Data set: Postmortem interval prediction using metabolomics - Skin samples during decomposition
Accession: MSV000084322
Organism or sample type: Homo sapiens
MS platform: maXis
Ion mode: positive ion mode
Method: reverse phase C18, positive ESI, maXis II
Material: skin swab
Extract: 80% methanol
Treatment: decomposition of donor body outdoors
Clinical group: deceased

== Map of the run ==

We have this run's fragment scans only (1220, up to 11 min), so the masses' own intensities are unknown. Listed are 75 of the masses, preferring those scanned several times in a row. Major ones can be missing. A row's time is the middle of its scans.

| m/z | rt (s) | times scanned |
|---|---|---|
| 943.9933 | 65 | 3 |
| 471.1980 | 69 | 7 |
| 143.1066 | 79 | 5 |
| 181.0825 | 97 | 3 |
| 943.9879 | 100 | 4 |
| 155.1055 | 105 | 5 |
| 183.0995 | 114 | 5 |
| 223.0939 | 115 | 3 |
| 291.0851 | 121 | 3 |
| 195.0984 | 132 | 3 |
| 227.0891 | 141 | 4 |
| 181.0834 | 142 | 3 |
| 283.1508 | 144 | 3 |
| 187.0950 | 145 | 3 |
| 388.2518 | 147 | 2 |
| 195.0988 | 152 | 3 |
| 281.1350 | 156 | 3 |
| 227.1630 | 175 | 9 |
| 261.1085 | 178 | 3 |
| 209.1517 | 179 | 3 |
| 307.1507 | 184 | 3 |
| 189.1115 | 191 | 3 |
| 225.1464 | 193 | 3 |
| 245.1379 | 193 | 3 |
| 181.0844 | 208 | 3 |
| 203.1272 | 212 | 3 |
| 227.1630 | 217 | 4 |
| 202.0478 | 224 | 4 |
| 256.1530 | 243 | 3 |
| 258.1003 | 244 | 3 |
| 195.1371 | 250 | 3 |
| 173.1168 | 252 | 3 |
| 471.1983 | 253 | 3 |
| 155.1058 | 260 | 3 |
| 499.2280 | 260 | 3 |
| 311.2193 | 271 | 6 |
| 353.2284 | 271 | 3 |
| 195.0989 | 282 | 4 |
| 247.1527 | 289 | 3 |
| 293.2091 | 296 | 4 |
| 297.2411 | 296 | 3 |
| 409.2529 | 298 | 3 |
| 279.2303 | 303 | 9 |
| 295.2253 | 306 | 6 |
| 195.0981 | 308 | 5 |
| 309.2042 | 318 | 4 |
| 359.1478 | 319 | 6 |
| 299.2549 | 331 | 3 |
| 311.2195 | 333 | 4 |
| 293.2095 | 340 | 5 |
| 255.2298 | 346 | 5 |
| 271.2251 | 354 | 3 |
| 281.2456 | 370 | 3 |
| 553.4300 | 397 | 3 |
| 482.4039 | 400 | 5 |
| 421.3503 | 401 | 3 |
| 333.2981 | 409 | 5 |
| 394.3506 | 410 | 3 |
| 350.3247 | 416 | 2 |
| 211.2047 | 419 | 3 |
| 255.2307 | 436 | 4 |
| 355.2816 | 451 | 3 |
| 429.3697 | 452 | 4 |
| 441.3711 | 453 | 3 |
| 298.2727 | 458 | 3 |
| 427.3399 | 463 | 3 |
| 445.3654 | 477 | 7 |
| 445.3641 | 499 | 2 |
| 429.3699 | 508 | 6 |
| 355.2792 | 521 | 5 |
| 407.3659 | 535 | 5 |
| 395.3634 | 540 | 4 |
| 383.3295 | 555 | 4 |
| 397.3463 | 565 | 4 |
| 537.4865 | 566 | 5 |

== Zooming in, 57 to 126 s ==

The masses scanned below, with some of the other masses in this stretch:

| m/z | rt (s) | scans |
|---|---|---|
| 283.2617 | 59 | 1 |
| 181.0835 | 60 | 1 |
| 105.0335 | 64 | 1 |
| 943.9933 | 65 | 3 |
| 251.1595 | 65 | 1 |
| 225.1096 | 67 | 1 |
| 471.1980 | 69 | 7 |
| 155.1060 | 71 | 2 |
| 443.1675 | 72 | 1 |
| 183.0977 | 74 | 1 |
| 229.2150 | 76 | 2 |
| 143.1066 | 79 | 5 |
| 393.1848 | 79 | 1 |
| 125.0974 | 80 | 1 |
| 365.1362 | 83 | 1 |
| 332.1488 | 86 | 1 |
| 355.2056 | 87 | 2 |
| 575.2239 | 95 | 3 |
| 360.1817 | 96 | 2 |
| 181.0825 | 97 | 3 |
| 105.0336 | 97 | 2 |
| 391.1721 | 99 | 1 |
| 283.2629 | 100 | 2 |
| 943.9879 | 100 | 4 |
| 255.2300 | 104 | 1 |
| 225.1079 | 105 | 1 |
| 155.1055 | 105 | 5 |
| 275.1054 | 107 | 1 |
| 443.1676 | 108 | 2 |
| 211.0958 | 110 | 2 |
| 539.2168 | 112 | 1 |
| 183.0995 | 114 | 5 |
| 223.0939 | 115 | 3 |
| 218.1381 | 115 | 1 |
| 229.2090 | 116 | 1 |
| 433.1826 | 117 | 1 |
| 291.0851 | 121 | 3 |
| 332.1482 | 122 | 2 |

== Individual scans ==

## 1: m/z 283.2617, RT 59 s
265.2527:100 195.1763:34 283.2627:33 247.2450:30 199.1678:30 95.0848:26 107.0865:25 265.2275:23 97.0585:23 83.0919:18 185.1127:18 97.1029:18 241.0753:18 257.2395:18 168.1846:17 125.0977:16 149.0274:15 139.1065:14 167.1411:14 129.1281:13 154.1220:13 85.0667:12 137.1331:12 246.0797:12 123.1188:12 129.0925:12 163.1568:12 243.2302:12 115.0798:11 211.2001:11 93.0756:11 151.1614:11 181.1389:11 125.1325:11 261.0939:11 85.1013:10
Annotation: Ion formula C18H35O2+; adduct and structure open.
Fragment ions: 283.2627 C18H35O2+ precursor; 265.2527 C18H33O+ (loss of H2O); 247.2450 C18H31+ (loss of 2 H2O); 243.2302 C15H31O2+ (loss of C3H4); 199.1678 C12H23O2+ (loss of C6H12); 195.1763 C13H23O+ (loss of C5H12O); 137.1331 C10H17+; 129.1281 C8H17O+; 129.0925 C7H13O2+; 125.1325 C9H17+; 125.0977 C8H13O+; 107.0865 C8H11+; 97.1029 C7H13+; 95.0848 C7H11+; 85.1013 C6H13+

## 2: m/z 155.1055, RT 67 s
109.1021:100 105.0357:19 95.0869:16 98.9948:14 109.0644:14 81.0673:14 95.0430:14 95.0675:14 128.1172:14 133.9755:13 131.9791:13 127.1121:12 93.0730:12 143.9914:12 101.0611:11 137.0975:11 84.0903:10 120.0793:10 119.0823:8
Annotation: Ion formula C9H15O2+; adduct and structure open.
Fragment ions: 137.0975 C9H13O+ (loss of H2O); 127.1121 C8H15O+ (loss of CO); 109.1021 C8H13+ (loss of CH2O2); 109.0644 C7H9O+ (loss of C2H6O); 101.0611 C5H9O2+ (loss of C4H6); 95.0869 C7H11+ (loss of C2H4O2)

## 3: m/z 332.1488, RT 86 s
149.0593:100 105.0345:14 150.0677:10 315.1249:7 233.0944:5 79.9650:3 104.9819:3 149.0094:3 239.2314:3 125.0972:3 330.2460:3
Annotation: Diethylene glycol dibenzoate, O=C(OCCOCCOC(=O)c1ccccc1)c1ccccc1; C18H18O5, [M+NH4]+. No standard was run. Class: Benzene and substituted derivatives.
Fragment ions: 315.1249 C18H19O5+ (loss of NH3); 233.0944 C17H13O+; 149.0593 C9H9O2+ (*CCOC(=O)c1ccccc1); 105.0345 C7H5O+ benzoyl
Candidates for C18H18O5 [M+NH4]+, with the chance of each: 0.94 Diethylene glycol dibenzoate, O=C(OCCOCCOC(=O)c1ccccc1)c1ccccc1; 0.06 none of these

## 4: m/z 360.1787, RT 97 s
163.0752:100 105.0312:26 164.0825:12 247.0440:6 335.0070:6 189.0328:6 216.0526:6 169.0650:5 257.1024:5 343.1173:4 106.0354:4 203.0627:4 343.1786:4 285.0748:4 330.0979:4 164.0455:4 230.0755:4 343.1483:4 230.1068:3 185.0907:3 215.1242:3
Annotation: Tentatively Di(propylene glycol) dibenzoate, CC(COCC(C)OC(=O)c1ccccc1)OC(=O)c1ccccc1 or a related isomer (C20H22O5, [M+NH4]+). This scan alone may not settle the call.
Fragment ions: 169.0650 C12H9O+; 163.0752 C10H11O2+
Candidates for C20H22O5 [M+NH4]+, with the chance of each: 0.26 Di(propylene glycol) dibenzoate, CC(COCC(C)OC(=O)c1ccccc1)OC(=O)c1ccccc1; 0.09 2-(2-benzoyloxypropoxy)propyl benzoate, CC(COC(=O)c1ccccc1)OCC(C)OC(=O)c1ccccc1; 0.08 2-(1-benzoyloxypropan-2-yloxy)propyl benzoate, CC(COC(=O)c1ccccc1)OC(C)COC(=O)c1ccccc1; 0.06 3-(3-benzoyloxypropoxy)propyl benzoate, O=C(OCCCOCCCOC(=O)c1ccccc1)c1ccccc1; 0.51 none of these

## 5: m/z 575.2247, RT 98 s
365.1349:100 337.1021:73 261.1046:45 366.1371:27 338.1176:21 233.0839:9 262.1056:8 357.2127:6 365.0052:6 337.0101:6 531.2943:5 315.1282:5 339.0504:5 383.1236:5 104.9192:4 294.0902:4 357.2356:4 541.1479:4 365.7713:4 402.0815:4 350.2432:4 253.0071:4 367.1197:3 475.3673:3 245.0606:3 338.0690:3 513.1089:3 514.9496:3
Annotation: Ion C31H36NaO9+, likely [M+Na]+ of C31H36O9; structure open. This scan alone may not settle the call.
Fragment ions: 383.1236 C23H20NaO4+; 337.1021 C18H18NaO5+

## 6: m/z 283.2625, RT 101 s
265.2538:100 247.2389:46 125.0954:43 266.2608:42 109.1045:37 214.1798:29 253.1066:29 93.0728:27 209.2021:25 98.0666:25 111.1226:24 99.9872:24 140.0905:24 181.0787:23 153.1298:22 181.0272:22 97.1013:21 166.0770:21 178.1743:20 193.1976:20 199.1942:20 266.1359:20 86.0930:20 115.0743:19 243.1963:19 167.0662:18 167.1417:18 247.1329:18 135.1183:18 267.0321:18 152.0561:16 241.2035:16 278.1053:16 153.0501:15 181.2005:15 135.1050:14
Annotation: A weak lead: FA 18:1, C18H34O2, [M+H]+. Some main peaks are unassigned, so the spectrum may be mixed.

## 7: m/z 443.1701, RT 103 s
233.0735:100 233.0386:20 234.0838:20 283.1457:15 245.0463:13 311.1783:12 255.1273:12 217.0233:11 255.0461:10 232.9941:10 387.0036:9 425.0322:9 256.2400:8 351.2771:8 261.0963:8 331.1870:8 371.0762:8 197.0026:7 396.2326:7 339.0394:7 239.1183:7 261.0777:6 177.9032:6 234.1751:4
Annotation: Best ion formula, uncertain: C22H28NaO8+. This scan alone may not settle the call. Some main peaks are unassigned, so the spectrum may be mixed.

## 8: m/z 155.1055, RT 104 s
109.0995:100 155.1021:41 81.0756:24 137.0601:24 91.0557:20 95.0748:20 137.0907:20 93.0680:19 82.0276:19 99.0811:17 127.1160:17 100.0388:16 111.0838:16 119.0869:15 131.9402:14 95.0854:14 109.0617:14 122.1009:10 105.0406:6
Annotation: Best ion formula, uncertain: C9H15O2+.

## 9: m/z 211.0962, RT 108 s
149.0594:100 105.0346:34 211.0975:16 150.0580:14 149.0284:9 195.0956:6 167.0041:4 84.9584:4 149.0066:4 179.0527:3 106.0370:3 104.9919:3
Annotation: [M+H]+ of C11H14O4, probably 2-(2-Hydroxyethoxy)ethyl benzoate, O=C(OCCOCCO)c1ccccc1. This scan alone may not settle the call.
Fragment ions: 211.0975 C11H15O4+ precursor; 149.0594 C9H9O2+ (*CCOC(=O)c1ccccc1); 105.0346 C7H5O+ benzoyl
Candidates for C11H14O4 [M+H]+, with the chance of each: 0.77 2-(2-Hydroxyethoxy)ethyl benzoate, O=C(OCCOCCO)c1ccccc1; 0.23 none of these

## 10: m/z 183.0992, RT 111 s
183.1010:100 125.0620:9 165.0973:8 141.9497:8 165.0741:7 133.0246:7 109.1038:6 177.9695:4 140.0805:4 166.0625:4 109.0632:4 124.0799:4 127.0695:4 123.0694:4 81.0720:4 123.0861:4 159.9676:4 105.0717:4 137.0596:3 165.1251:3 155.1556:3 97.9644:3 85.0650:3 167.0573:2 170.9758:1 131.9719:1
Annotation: Best ion formula, uncertain: C10H15O3+. This scan alone may not settle the call.

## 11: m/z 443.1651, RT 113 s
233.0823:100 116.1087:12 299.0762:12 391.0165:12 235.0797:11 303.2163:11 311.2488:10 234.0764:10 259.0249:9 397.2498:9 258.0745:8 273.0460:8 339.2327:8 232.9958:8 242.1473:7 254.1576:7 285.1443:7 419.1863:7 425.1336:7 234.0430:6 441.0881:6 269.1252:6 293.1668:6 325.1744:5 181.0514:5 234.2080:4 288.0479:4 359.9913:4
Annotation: Best ion formula, uncertain: C22H28NaO8+. This scan alone may not settle the call.
Fragment ions: 325.1744 C19H26NaO3+; 285.1443 C16H22NaO3+; 269.1252 C10H21O8+; 259.0249 C13H7O6+; 233.0823 C13H13O4+; 181.0514 C9H9O4+

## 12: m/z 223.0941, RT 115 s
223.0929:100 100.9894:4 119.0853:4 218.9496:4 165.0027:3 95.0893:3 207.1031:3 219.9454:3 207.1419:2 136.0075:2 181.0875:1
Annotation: Best ion formula, uncertain: C10H16NaO4+. This scan alone may not settle the call.

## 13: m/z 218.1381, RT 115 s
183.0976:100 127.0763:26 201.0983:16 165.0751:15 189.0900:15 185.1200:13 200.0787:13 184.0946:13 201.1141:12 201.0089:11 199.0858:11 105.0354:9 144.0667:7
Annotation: Best ion formula, uncertain: C10H20NO4+.

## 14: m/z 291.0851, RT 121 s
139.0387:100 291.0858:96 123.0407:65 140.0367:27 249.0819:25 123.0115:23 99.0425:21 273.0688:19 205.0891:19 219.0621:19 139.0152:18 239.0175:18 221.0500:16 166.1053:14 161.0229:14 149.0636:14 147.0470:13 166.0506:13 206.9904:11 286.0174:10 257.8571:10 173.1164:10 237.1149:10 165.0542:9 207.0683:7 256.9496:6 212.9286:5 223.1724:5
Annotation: Ion C15H15O6+, likely [M+H]+ of C15H14O6; structure open. Some main peaks are unassigned, so the spectrum may be mixed.

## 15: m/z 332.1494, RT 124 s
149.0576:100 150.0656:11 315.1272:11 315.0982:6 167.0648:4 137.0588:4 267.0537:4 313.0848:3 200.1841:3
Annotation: Best ion formula, uncertain: C18H22NO5+. This scan alone may not settle the call. Some main peaks are unassigned, so the spectrum may be mixed.

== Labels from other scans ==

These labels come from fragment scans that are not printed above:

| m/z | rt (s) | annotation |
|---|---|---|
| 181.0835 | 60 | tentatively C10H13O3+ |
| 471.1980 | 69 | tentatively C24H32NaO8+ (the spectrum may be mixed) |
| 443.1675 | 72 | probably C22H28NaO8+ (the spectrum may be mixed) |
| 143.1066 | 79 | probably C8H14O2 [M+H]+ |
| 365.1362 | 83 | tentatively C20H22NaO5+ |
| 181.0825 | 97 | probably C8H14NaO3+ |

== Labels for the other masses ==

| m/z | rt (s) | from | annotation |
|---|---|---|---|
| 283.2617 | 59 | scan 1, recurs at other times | C18H35O2+ (perhaps background, or a peak's tail) |
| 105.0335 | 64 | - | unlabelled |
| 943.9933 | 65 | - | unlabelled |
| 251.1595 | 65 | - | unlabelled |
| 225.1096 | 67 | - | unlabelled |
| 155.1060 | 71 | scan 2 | C9H15O2+ |
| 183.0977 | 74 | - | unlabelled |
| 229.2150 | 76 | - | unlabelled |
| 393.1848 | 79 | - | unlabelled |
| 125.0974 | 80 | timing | probably [M+H-H2O]+ of the molecule that gives 143.1066 (C8H14O2) |
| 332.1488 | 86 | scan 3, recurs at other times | Diethylene glycol dibenzoate, C18H18O5 [M+NH4]+, usually a lab contaminant (perhaps background, or a peak's tail) |
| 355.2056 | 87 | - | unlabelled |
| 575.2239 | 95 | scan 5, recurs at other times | probably C31H36O9 [M+Na]+ (perhaps background, or a peak's tail) |
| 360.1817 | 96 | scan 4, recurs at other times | tentatively Di(propylene glycol) dibenzoate or an isomer, C20H22O5 [M+NH4]+, usually a lab contaminant (perhaps background, or a peak's tail) |
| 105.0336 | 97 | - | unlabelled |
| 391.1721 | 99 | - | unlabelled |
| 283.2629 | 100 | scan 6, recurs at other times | tentatively FA 18:1, C18H34O2 [M+H]+ (the spectrum may be mixed) (perhaps background, or a peak's tail) |
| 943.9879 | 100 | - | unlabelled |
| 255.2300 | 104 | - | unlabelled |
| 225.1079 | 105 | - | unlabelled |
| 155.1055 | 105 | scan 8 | tentatively C9H15O2+ |
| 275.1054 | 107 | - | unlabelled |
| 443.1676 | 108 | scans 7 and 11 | tentatively C22H28NaO8+ (the spectrum may be mixed) |
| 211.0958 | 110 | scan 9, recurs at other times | likely 2-(2-Hydroxyethoxy)ethyl benzoate, C11H14O4 [M+H]+, usually a lab contaminant (perhaps background, or a peak's tail) |
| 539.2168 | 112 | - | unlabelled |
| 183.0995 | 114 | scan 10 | tentatively C10H15O3+ |
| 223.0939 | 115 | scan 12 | tentatively C10H16NaO4+ |
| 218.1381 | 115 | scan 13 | tentatively C10H20NO4+ |
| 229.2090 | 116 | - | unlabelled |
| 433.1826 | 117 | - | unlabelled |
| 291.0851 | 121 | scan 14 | probably C15H14O6 [M+H]+ (the spectrum may be mixed) |
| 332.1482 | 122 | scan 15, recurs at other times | tentatively C18H22NO5+ (the spectrum may be mixed) (perhaps background, or a peak's tail) |

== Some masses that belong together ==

- At 79 s, 2 masses probably come from one molecule, C8H14O2: 143.1066 [M+H]+ and 125.0974 [M+H-H2O]+.